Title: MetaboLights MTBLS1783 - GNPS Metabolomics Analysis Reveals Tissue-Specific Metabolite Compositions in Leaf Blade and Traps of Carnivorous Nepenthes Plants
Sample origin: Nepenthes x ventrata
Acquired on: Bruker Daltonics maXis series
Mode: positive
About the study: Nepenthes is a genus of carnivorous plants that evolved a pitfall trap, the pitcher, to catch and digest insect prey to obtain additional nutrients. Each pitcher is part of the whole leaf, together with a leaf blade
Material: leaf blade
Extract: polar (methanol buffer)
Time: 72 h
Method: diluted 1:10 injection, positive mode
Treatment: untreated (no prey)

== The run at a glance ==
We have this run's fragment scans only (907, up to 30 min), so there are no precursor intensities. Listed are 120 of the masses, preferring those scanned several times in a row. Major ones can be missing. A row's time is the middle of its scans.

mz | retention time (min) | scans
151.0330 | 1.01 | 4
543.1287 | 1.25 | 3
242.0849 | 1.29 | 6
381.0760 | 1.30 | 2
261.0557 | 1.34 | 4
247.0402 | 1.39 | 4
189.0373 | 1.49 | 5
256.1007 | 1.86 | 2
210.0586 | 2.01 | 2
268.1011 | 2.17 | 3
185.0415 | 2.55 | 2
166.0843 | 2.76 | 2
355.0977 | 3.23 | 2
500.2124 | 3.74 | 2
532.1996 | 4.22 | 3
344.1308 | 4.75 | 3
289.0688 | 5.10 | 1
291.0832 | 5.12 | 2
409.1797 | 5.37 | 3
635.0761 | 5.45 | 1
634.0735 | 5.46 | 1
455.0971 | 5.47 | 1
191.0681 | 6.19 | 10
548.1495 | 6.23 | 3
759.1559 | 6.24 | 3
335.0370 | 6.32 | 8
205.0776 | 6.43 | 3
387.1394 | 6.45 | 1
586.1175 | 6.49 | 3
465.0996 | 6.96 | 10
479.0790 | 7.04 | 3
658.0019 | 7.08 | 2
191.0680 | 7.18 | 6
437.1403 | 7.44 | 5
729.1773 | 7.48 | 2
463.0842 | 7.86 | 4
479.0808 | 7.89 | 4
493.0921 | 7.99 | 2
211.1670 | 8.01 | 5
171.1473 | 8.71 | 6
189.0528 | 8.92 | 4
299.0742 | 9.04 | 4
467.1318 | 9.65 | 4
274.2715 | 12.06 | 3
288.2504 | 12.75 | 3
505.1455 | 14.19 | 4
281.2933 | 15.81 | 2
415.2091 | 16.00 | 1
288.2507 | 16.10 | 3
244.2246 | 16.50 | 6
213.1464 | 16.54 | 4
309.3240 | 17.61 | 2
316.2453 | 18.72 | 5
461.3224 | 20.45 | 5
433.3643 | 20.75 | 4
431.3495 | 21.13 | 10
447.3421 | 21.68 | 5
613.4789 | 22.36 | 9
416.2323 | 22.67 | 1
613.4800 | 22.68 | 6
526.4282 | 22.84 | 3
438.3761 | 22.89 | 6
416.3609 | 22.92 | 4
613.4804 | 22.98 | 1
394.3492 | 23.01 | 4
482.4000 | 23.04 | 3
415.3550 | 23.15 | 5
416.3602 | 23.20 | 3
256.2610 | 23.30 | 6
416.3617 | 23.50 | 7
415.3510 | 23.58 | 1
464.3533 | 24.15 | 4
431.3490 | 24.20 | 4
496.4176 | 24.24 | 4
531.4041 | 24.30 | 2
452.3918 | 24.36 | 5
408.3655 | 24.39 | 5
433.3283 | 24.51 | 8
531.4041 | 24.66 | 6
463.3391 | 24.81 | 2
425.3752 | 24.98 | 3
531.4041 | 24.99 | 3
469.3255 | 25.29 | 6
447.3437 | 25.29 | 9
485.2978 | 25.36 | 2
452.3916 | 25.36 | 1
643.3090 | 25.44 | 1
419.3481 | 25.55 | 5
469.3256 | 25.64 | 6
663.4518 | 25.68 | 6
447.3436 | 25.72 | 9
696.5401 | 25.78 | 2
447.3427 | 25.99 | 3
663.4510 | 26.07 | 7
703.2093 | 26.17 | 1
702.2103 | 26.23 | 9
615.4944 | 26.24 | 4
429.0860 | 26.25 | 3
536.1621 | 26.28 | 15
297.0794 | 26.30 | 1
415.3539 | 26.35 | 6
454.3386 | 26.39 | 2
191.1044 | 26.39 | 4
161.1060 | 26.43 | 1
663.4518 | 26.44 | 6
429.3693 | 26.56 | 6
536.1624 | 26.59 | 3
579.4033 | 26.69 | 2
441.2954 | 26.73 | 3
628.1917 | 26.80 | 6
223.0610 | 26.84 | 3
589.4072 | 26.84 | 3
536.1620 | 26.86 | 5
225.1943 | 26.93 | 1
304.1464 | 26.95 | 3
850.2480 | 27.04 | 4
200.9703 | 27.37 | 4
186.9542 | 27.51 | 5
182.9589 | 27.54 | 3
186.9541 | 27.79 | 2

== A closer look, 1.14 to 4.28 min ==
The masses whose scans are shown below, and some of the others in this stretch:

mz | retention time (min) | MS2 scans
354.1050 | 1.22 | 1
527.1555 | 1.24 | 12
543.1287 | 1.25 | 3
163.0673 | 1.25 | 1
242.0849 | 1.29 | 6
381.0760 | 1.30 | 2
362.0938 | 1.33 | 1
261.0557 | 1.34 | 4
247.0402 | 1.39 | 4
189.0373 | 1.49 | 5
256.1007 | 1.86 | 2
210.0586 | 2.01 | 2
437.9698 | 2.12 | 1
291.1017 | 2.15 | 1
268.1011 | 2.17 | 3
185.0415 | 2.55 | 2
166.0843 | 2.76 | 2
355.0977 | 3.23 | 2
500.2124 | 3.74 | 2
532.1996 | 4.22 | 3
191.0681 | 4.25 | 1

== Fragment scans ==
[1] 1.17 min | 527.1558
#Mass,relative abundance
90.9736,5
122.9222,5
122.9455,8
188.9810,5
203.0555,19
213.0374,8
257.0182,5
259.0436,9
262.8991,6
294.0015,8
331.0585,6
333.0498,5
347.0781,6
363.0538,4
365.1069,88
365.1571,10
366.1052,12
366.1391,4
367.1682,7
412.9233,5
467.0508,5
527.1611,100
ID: The ion is C18H32NaO16+.
Fragment ions: 203.0555: C8H11O6+; 213.0374: C7H10NaO6+; 363.0538: C11H16NaO12+ (loss of C7H16O4); 527.1611: C18H32NaO16+ precursor

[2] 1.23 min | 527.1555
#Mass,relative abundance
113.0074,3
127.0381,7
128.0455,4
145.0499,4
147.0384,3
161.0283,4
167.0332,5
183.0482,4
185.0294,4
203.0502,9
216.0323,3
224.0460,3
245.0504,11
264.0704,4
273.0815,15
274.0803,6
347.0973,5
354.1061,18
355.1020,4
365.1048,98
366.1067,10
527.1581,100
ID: C18H32NaO16+; most likely C18H32O16 as [M+Na]+. No structure assigned.
Candidates for C18H32O16 [M+Na]+, with the chance of each: Melezitose, OCC1OC(OC2C(O)C(CO)OC2(CO)OC2OC(CO)C(O)C(O)C2O)C(O)C(O)C1O: 0.27; O=CC(OC1OC(CO)C(O)C(O)C1O)C(OC1OC(CO)C(O)C(O)C1O)C(O)C(O)CO: 0.05; OCC1OC(OC2OC(CO)C(O)C(OC3(CO)OC(CO)C(O)C3O)C2O)C(O)C(O)C1O: 0.04; not listed: 0.64
Fragment ions: 127.0381: C6H7O3+; 145.0499: C6H9O4+; 167.0332: C8H7O4+; 185.0294: C4H9O8+; 245.0504: C6H13O10+; 273.0815: C8H17O10+; 365.1048: C12H22NaO11+ (loss of C6H10O5); 527.1581: C18H32NaO16+ precursor

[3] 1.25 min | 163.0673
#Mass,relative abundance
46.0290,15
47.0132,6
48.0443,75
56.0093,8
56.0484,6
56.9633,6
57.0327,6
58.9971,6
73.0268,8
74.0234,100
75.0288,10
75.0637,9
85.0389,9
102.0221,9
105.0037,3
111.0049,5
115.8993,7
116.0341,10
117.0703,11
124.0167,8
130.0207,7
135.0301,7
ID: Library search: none. No formula scored well.

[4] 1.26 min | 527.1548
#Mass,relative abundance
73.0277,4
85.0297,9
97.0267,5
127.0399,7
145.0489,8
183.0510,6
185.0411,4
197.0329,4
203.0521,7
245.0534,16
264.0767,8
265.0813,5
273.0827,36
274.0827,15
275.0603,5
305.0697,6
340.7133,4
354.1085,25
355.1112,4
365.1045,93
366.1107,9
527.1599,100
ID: C18H32NaO16+; most likely C18H32O16 as [M+Na]+. No structure assigned.
Fragment ions: 73.0277: C3H5O2+; 97.0267: C3H6NaO2+; 127.0399: C6H7O3+; 145.0489: C6H9O4+; 183.0510: C5H11O7+; 203.0521: C6H12NaO6+; 273.0827: C8H17O10+; 275.0603: C7H15O11+; 305.0697: C8H17O12+; 365.1045: C12H22NaO11+ (loss of C6H10O5); 527.1599: C18H32NaO16+ precursor

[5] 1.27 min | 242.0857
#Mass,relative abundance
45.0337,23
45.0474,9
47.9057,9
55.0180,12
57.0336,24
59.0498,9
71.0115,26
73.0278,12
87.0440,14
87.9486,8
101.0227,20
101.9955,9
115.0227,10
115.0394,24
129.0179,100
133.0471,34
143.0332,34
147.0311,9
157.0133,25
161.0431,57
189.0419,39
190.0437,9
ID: C7H16NO8+; most likely C7H12O8 as [M+NH4]+. No structure assigned.
Fragment ions: 45.0337: C2H5O+ (loss of C5H11NO7); 55.0180: C3H3O+; 57.0336: C3H5O+ (loss of C4H11NO7); 59.0498: C3H7O+ (loss of C4H9NO7); 71.0115: C3H3O2+; 73.0278: C3H5O2+ (loss of C4H11NO6); 87.0440: C4H7O2+ (loss of C3H9NO6); 101.0227: C4H5O3+; 115.0394: C5H7O3+; 129.0179: C5H5O4+; 143.0332: C6H7O4+; 157.0133: C6H5O5+; 161.0431: C6H9O5+

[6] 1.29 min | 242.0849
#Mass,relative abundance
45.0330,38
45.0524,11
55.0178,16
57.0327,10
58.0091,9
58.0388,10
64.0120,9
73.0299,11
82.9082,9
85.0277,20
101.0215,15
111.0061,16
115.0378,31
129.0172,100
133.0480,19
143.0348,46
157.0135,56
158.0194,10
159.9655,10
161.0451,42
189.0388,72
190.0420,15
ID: C7H16NO8+; most likely C7H12O8 as [M+NH4]+. No structure assigned.
Fragment ions: 45.0330: C2H5O+ (loss of C5H11NO7); 55.0178: C3H3O+; 57.0327: C3H5O+ (loss of C4H11NO7); 85.0277: C4H5O2+; 115.0378: C5H7O3+; 129.0172: C5H5O4+; 143.0348: C6H7O4+; 157.0135: C6H5O5+; 161.0451: C6H9O5+; 189.0388: C7H9O6+ (loss of 2 H2O + NH3)

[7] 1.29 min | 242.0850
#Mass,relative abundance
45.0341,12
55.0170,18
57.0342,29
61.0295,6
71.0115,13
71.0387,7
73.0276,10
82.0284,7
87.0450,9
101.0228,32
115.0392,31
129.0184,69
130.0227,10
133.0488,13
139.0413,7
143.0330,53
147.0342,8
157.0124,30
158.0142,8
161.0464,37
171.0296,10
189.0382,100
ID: C7H16NO8+; most likely C7H12O8 as [M+NH4]+. No structure assigned.
Fragment ions: 45.0341: C2H5O+ (loss of C5H11NO7); 55.0170: C3H3O+; 57.0342: C3H5O+ (loss of C4H11NO7); 61.0295: C2H5O2+ (loss of C5H11NO6); 71.0115: C3H3O2+; 73.0276: C3H5O2+ (loss of C4H11NO6); 87.0450: C4H7O2+ (loss of C3H9NO6); 101.0228: C4H5O3+; 115.0392: C5H7O3+; 129.0184: C5H5O4+; 133.0488: C5H9O4+ (loss of C2H7NO4); 143.0330: C6H7O4+; 157.0124: C6H5O5+; 171.0296: C7H7O5+; 189.0382: C7H9O6+ (loss of 2 H2O + NH3)

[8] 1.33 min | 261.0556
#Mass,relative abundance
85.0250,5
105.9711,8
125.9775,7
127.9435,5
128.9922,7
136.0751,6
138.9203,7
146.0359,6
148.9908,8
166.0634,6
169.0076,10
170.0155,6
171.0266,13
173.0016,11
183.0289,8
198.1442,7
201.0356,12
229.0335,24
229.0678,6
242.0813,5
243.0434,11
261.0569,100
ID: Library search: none. No formula scored well. Neutral losses: C2H4O2 to 201.0356, C6H8O6 to 85.0250.

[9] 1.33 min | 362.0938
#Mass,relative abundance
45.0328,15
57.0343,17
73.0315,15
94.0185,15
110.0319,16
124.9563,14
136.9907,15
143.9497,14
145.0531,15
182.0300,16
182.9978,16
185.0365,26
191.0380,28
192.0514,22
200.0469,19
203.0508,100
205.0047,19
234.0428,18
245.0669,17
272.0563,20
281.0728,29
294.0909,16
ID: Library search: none. No formula scored well. Neutral losses: C6H12O6 to 182.0300. Small ions: 57.0343 C3H5O+, 45.0328 C2H5O+.

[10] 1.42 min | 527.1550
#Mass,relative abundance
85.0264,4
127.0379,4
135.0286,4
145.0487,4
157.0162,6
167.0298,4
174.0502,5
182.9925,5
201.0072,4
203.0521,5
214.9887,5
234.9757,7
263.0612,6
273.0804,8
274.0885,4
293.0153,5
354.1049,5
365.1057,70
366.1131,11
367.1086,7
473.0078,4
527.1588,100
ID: C18H32NaO16+; most likely C18H32O16 as [M+Na]+. No structure assigned.
Candidates for C18H32O16 [M+Na]+, with the chance of each: Melezitose, OCC1OC(OC2C(O)C(CO)OC2(CO)OC2OC(CO)C(O)C(O)C2O)C(O)C(O)C1O: 0.27; OCC1OC(OC2OC(COC3(CO)OC(CO)C(O)C3O)C(O)C(O)C2O)C(O)C(O)C1O: 0.05; Isobemisiose, OCC1OC(OCC2OC(OC3OC(CO)C(O)C(O)C3O)C(O)C(O)C2O)C(O)C(O)C1O: 0.04; not listed: 0.64
Fragment ions: 85.0264: C2H6NaO2+; 127.0379: C6H7O3+; 135.0286: C4H7O5+; 145.0487: C6H9O4+; 203.0521: C6H12NaO6+; 263.0612: C6H15O11+; 273.0804: C8H17O10+; 365.1057: C12H22NaO11+ (loss of C6H10O5); 367.1086: C10H23O14+ (loss of C8H9NaO2); 527.1588: C18H32NaO16+ precursor

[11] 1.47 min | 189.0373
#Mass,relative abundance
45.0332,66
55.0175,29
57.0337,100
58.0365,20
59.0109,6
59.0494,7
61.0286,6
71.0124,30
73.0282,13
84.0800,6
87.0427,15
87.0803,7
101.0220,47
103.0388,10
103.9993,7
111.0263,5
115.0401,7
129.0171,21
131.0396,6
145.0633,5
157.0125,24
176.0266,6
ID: C7H9O6+; most likely C7H8O6 as [M+H]+. No structure assigned.
Candidates for C7H8O6 [M+H]+, with the chance of each: 5-(1-hydroxy-2-methoxyethyl)oxolane-2,3,4-trione, COCC(O)C1OC(=O)C(=O)C1=O: 0.05; COC1=C(O)C(=O)OC1C(=O)CO (in silico): 0.04; COC(=O)C1OC(=O)C(O)=C1OC (in silico): 0.04; not listed: 0.87
Fragment ions: 45.0332: C2H5O+ (loss of C5H4O5); 55.0175: C3H3O+ (loss of C4H6O5); 57.0337: C3H5O+ (loss of C4H4O5); 59.0494: C3H7O+ (loss of C4H2O5); 61.0286: C2H5O2+ (loss of C5H4O4); 71.0124: C3H3O2+ (loss of C4H6O4); 73.0282: C3H5O2+ (loss of C4H4O4); 87.0427: C4H7O2+ (loss of C3H2O4); 101.0220: C4H5O3+ (loss of C3H4O3); 103.0388: C4H7O3+ (loss of C3H2O3); 129.0171: C5H5O4+ (loss of C2H4O2); 157.0125: C6H5O5+ (loss of CH4O)

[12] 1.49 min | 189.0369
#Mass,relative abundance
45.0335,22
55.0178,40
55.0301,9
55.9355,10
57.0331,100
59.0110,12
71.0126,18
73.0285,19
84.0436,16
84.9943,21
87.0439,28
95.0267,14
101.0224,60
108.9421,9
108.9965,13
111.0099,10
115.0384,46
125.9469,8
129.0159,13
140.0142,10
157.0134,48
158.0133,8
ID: The ion is C7H9O6+.
Fragment ions: 45.0335: C2H5O+ (loss of C5H4O5); 55.0178: C3H3O+ (loss of C4H6O5); 57.0331: C3H5O+ (loss of C4H4O5); 71.0126: C3H3O2+ (loss of C4H6O4); 73.0285: C3H5O2+ (loss of C4H4O4); 87.0439: C4H7O2+ (loss of C3H2O4); 101.0224: C4H5O3+ (loss of C3H4O3); 115.0384: C5H7O3+ (loss of C2H2O3); 157.0134: C6H5O5+ (loss of CH4O)

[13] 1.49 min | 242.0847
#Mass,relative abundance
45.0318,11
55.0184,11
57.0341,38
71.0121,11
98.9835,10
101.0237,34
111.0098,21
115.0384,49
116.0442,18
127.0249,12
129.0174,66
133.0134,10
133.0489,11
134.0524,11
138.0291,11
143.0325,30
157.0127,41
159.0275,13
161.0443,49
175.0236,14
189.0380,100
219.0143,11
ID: C7H16NO8+; most likely C7H12O8 as [M+NH4]+. No structure assigned.
Fragment ions: 55.0184: C3H3O+; 57.0341: C3H5O+ (loss of C4H11NO7); 71.0121: C3H3O2+; 101.0237: C4H5O3+; 115.0384: C5H7O3+; 129.0174: C5H5O4+; 133.0134: C4H5O5+; 133.0489: C5H9O4+ (loss of C2H7NO4); 143.0325: C6H7O4+; 157.0127: C6H5O5+; 159.0275: C6H7O5+; 161.0443: C6H9O5+; 175.0236: C6H7O6+; 189.0380: C7H9O6+ (loss of 2 H2O + NH3)

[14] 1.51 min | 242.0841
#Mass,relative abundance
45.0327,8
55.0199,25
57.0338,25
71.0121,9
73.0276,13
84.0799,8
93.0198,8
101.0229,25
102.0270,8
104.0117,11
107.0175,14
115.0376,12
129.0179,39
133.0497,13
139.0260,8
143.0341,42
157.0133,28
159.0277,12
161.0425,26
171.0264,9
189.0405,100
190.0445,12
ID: C7H16NO8+; most likely C7H12O8 as [M+NH4]+. No structure assigned.
Fragment ions: 45.0327: C2H5O+ (loss of C5H11NO7); 57.0338: C3H5O+ (loss of C4H11NO7); 71.0121: C3H3O2+; 73.0276: C3H5O2+ (loss of C4H11NO6); 101.0229: C4H5O3+; 129.0179: C5H5O4+; 133.0497: C5H9O4+ (loss of C2H7NO4); 143.0341: C6H7O4+; 157.0133: C6H5O5+; 159.0277: C6H7O5+; 189.0405: C7H9O6+ (loss of 2 H2O + NH3)

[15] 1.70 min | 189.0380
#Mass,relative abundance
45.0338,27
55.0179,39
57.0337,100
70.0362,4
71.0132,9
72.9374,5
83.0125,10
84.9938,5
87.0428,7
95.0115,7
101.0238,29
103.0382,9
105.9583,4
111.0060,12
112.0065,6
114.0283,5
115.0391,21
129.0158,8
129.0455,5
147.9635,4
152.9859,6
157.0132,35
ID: C7H9O6+; most likely C7H8O6 as [M+H]+. No structure assigned.
Candidates for C7H8O6 [M+H]+, with the chance of each: 5-(1-hydroxy-2-methoxyethyl)oxolane-2,3,4-trione, COCC(O)C1OC(=O)C(=O)C1=O: 0.05; COC1=C(O)C(=O)OC1C(=O)CO (in silico): 0.04; COC(=O)C1OC(=O)C(O)=C1OC (in silico): 0.04; not listed: 0.87
Fragment ions: 45.0338: C2H5O+ (loss of C5H4O5); 55.0179: C3H3O+ (loss of C4H6O5); 57.0337: C3H5O+ (loss of C4H4O5); 71.0132: C3H3O2+ (loss of C4H6O4); 83.0125: C4H3O2+ (loss of C3H6O4); 87.0428: C4H7O2+ (loss of C3H2O4); 95.0115: C5H3O2+ (loss of C2H6O4); 101.0238: C4H5O3+ (loss of C3H4O3); 103.0382: C4H7O3+ (loss of C3H2O3); 115.0391: C5H7O3+ (loss of C2H2O3); 157.0132: C6H5O5+ (loss of CH4O)

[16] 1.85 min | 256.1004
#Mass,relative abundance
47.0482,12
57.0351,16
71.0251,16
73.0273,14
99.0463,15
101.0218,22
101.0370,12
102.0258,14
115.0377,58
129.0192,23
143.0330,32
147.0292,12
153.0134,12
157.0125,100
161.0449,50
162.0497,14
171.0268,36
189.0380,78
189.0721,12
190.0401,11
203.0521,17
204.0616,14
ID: Tentative composition C8H18NO8+.
Candidates for C8H14O8 [M+NH4]+, with the chance of each: mucic acid dimethyl ester, COC(=O)C(O)C(O)C(O)C(O)C(=O)OC: 0.14; not listed: 0.86
Fragment ions: 47.0482: C2H7O+; 73.0273: C3H5O2+ (loss of C5H13NO6); 115.0377: C5H7O3+; 129.0192: C5H5O4+; 143.0330: C6H7O4+; 147.0292: C5H7O5+; 157.0125: C6H5O5+; 161.0449: C6H9O5+; 189.0380: C7H9O6+

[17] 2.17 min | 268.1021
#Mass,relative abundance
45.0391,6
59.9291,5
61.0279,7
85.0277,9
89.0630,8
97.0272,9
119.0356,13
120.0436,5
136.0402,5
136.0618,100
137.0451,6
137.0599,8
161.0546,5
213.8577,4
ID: Likely Adenosine, Nc1ncnc2c1ncn2C1OC(CO)C(O)C1O (C10H13N5O4, [M+H]+).
Candidates for C10H13N5O4 [M+H]+, with the chance of each: Adenosine, Nc1ncnc2c1ncn2C1OC(CO)C(O)C1O: 0.74; not listed: 0.26
Fragment ions: 61.0279: C2H5O2+; 85.0277: C4H5O2+ (loss of C6H9N5O2); 119.0356: C5H3N4+ (loss of C5H11NO4); 120.0436: C7H6NO+ (loss of C3H8N4O3); 136.0402: C7H6NO2+ (loss of C3H8N4O2); 136.0618: C5H6N5+ protonated adenine; 137.0451: C5H5N4O+ (loss of C5H9NO3); 161.0546: C5H9N2O4+ (loss of C5H5N3)

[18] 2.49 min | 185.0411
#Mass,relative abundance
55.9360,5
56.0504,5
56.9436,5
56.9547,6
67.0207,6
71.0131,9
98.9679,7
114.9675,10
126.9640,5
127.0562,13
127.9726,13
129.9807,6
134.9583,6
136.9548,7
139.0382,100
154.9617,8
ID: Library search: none. No formula scored well. Small ions: 71.0131 C3H3O2+.

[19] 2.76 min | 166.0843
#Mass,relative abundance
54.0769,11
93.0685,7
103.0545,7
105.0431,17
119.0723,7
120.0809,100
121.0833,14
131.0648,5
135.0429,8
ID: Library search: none. Formula candidates: C9H12NO2+, score 0.63. The first would be C9H11NO2 as [M+H]+. If C9H12NO2+: assigned product ions: 135.0429 C8H7O2+, 120.0809 C8H10N+, 103.0545 C8H7+.

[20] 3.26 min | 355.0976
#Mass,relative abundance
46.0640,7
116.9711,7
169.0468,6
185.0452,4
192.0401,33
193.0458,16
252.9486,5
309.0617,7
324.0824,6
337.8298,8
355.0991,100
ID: [M+Na]+ of C14H20O9; a weak lead is Leonuriside A, COc1cc(O)cc(OC)c1OC1OC(CO)C(O)C(O)C1O or something close to it.
Candidates for C14H20O9 [M+Na]+, with the chance of each: Leonuriside A, COc1cc(O)cc(OC)c1OC1OC(CO)C(O)C(O)C1O: 0.31; Koaburaside, COc1cc(OC2OC(CO)C(O)C(O)C2O)cc(OC)c1O: 0.16; not listed: 0.53
Fragment ions: 169.0468: C6H10NaO4+ (loss of C8H10O5); 185.0452: C8H9O5+ (loss of C6H11NaO4); 324.0824: C13H17NaO8+•; 355.0991: C14H20NaO9+ precursor

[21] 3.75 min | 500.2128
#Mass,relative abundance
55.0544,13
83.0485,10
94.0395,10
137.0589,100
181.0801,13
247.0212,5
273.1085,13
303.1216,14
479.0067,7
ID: C23H34NO11+; most likely C23H30O11 as [M+NH4]+. No structure assigned. A better scan would help confirm this.
Candidates for C23H30O11 [M+NH4]+, with the chance of each: Hovetrichoside A, COc1cc(C(CO)C(OC2OC(CO)C(O)C(O)C2O)c2ccc(O)c(OC)c2)ccc1O: 0.10; COc1cc(C(CO)C(O)c2ccc(OC3OC(CO)C(O)C(O)C3O)c(OC)c2)ccc1O: 0.10; not listed: 0.80
Fragment ions: 55.0544: C4H7+; 83.0485: C5H7O+; 137.0589: C8H9O2+; 303.1216: C17H19O5+ (loss of C6H15NO6)

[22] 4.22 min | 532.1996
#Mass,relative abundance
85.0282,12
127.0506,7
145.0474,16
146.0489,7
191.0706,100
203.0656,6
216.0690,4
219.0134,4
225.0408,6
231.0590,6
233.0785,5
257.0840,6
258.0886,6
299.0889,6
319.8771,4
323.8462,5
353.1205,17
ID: C23H34NO13+; most likely C23H30O13 as [M+NH4]+. No structure assigned. Class: Organooxygen compounds.
Fragment ions: 85.0282: C4H5O2+; 191.0706: C11H11O3+; 219.0134: C7H7O8+; 225.0408: C10H9O6+; 353.1205: C17H21O8+ (loss of C6H13NO5)

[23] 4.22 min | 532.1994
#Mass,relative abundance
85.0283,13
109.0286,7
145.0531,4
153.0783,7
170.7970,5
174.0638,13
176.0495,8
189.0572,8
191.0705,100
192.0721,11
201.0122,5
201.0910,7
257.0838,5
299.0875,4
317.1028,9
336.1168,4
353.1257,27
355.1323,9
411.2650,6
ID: The ion is C23H34NO13+. Class: Organooxygen compounds.
Fragment ions: 85.0283: C4H5O2+; 109.0286: C6H5O2+; 191.0705: C11H11O3+; 201.0910: C13H13O2+; 353.1257: C20H19NO5+•

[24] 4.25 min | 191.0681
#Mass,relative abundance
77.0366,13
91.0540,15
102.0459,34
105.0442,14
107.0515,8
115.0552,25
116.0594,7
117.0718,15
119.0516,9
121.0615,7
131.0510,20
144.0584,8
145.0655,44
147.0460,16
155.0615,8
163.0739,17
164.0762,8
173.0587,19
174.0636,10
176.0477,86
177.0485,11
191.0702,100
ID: Tentative composition C11H11O3+. A better scan would help confirm this.
Fragment ions: 91.0540: C7H7+ (loss of C4H4O3); 102.0459: C8H6+•; 115.0552: C9H7+ (loss of C2H4O3); 145.0655: C10H9O+ (loss of CH2O2); 173.0587: C11H9O2+ (loss of H2O); 176.0477: C10H8O3+•; 191.0702: C11H11O3+ precursor

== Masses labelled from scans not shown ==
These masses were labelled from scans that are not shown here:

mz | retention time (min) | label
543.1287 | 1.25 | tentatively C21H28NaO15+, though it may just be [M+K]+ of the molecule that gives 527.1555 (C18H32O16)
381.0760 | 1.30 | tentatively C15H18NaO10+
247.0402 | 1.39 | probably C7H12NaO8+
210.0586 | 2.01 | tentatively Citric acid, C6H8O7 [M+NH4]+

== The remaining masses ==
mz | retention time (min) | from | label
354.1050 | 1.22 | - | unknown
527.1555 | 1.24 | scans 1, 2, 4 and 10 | probably C18H32O16 [M+Na]+
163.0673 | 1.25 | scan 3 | unknown
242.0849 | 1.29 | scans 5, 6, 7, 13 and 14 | probably C7H12O8 [M+NH4]+
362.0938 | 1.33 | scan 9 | unknown
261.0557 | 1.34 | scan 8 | unknown
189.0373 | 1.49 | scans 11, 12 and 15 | probably C7H8O6 [M+H]+
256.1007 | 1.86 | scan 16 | tentatively C8H18NO8+
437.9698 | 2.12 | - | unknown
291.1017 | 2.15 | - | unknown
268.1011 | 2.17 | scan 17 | likely Adenosine, C10H13N5O4 [M+H]+
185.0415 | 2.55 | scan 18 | unknown
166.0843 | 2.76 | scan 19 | unknown
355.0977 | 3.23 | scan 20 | tentatively Leonuriside A or an isomer, C14H20O9 [M+Na]+
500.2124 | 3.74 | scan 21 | probably C23H30O11 [M+NH4]+
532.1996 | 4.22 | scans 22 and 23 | probably C23H30O13 [M+NH4]+
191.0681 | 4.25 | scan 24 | tentatively C11H11O3+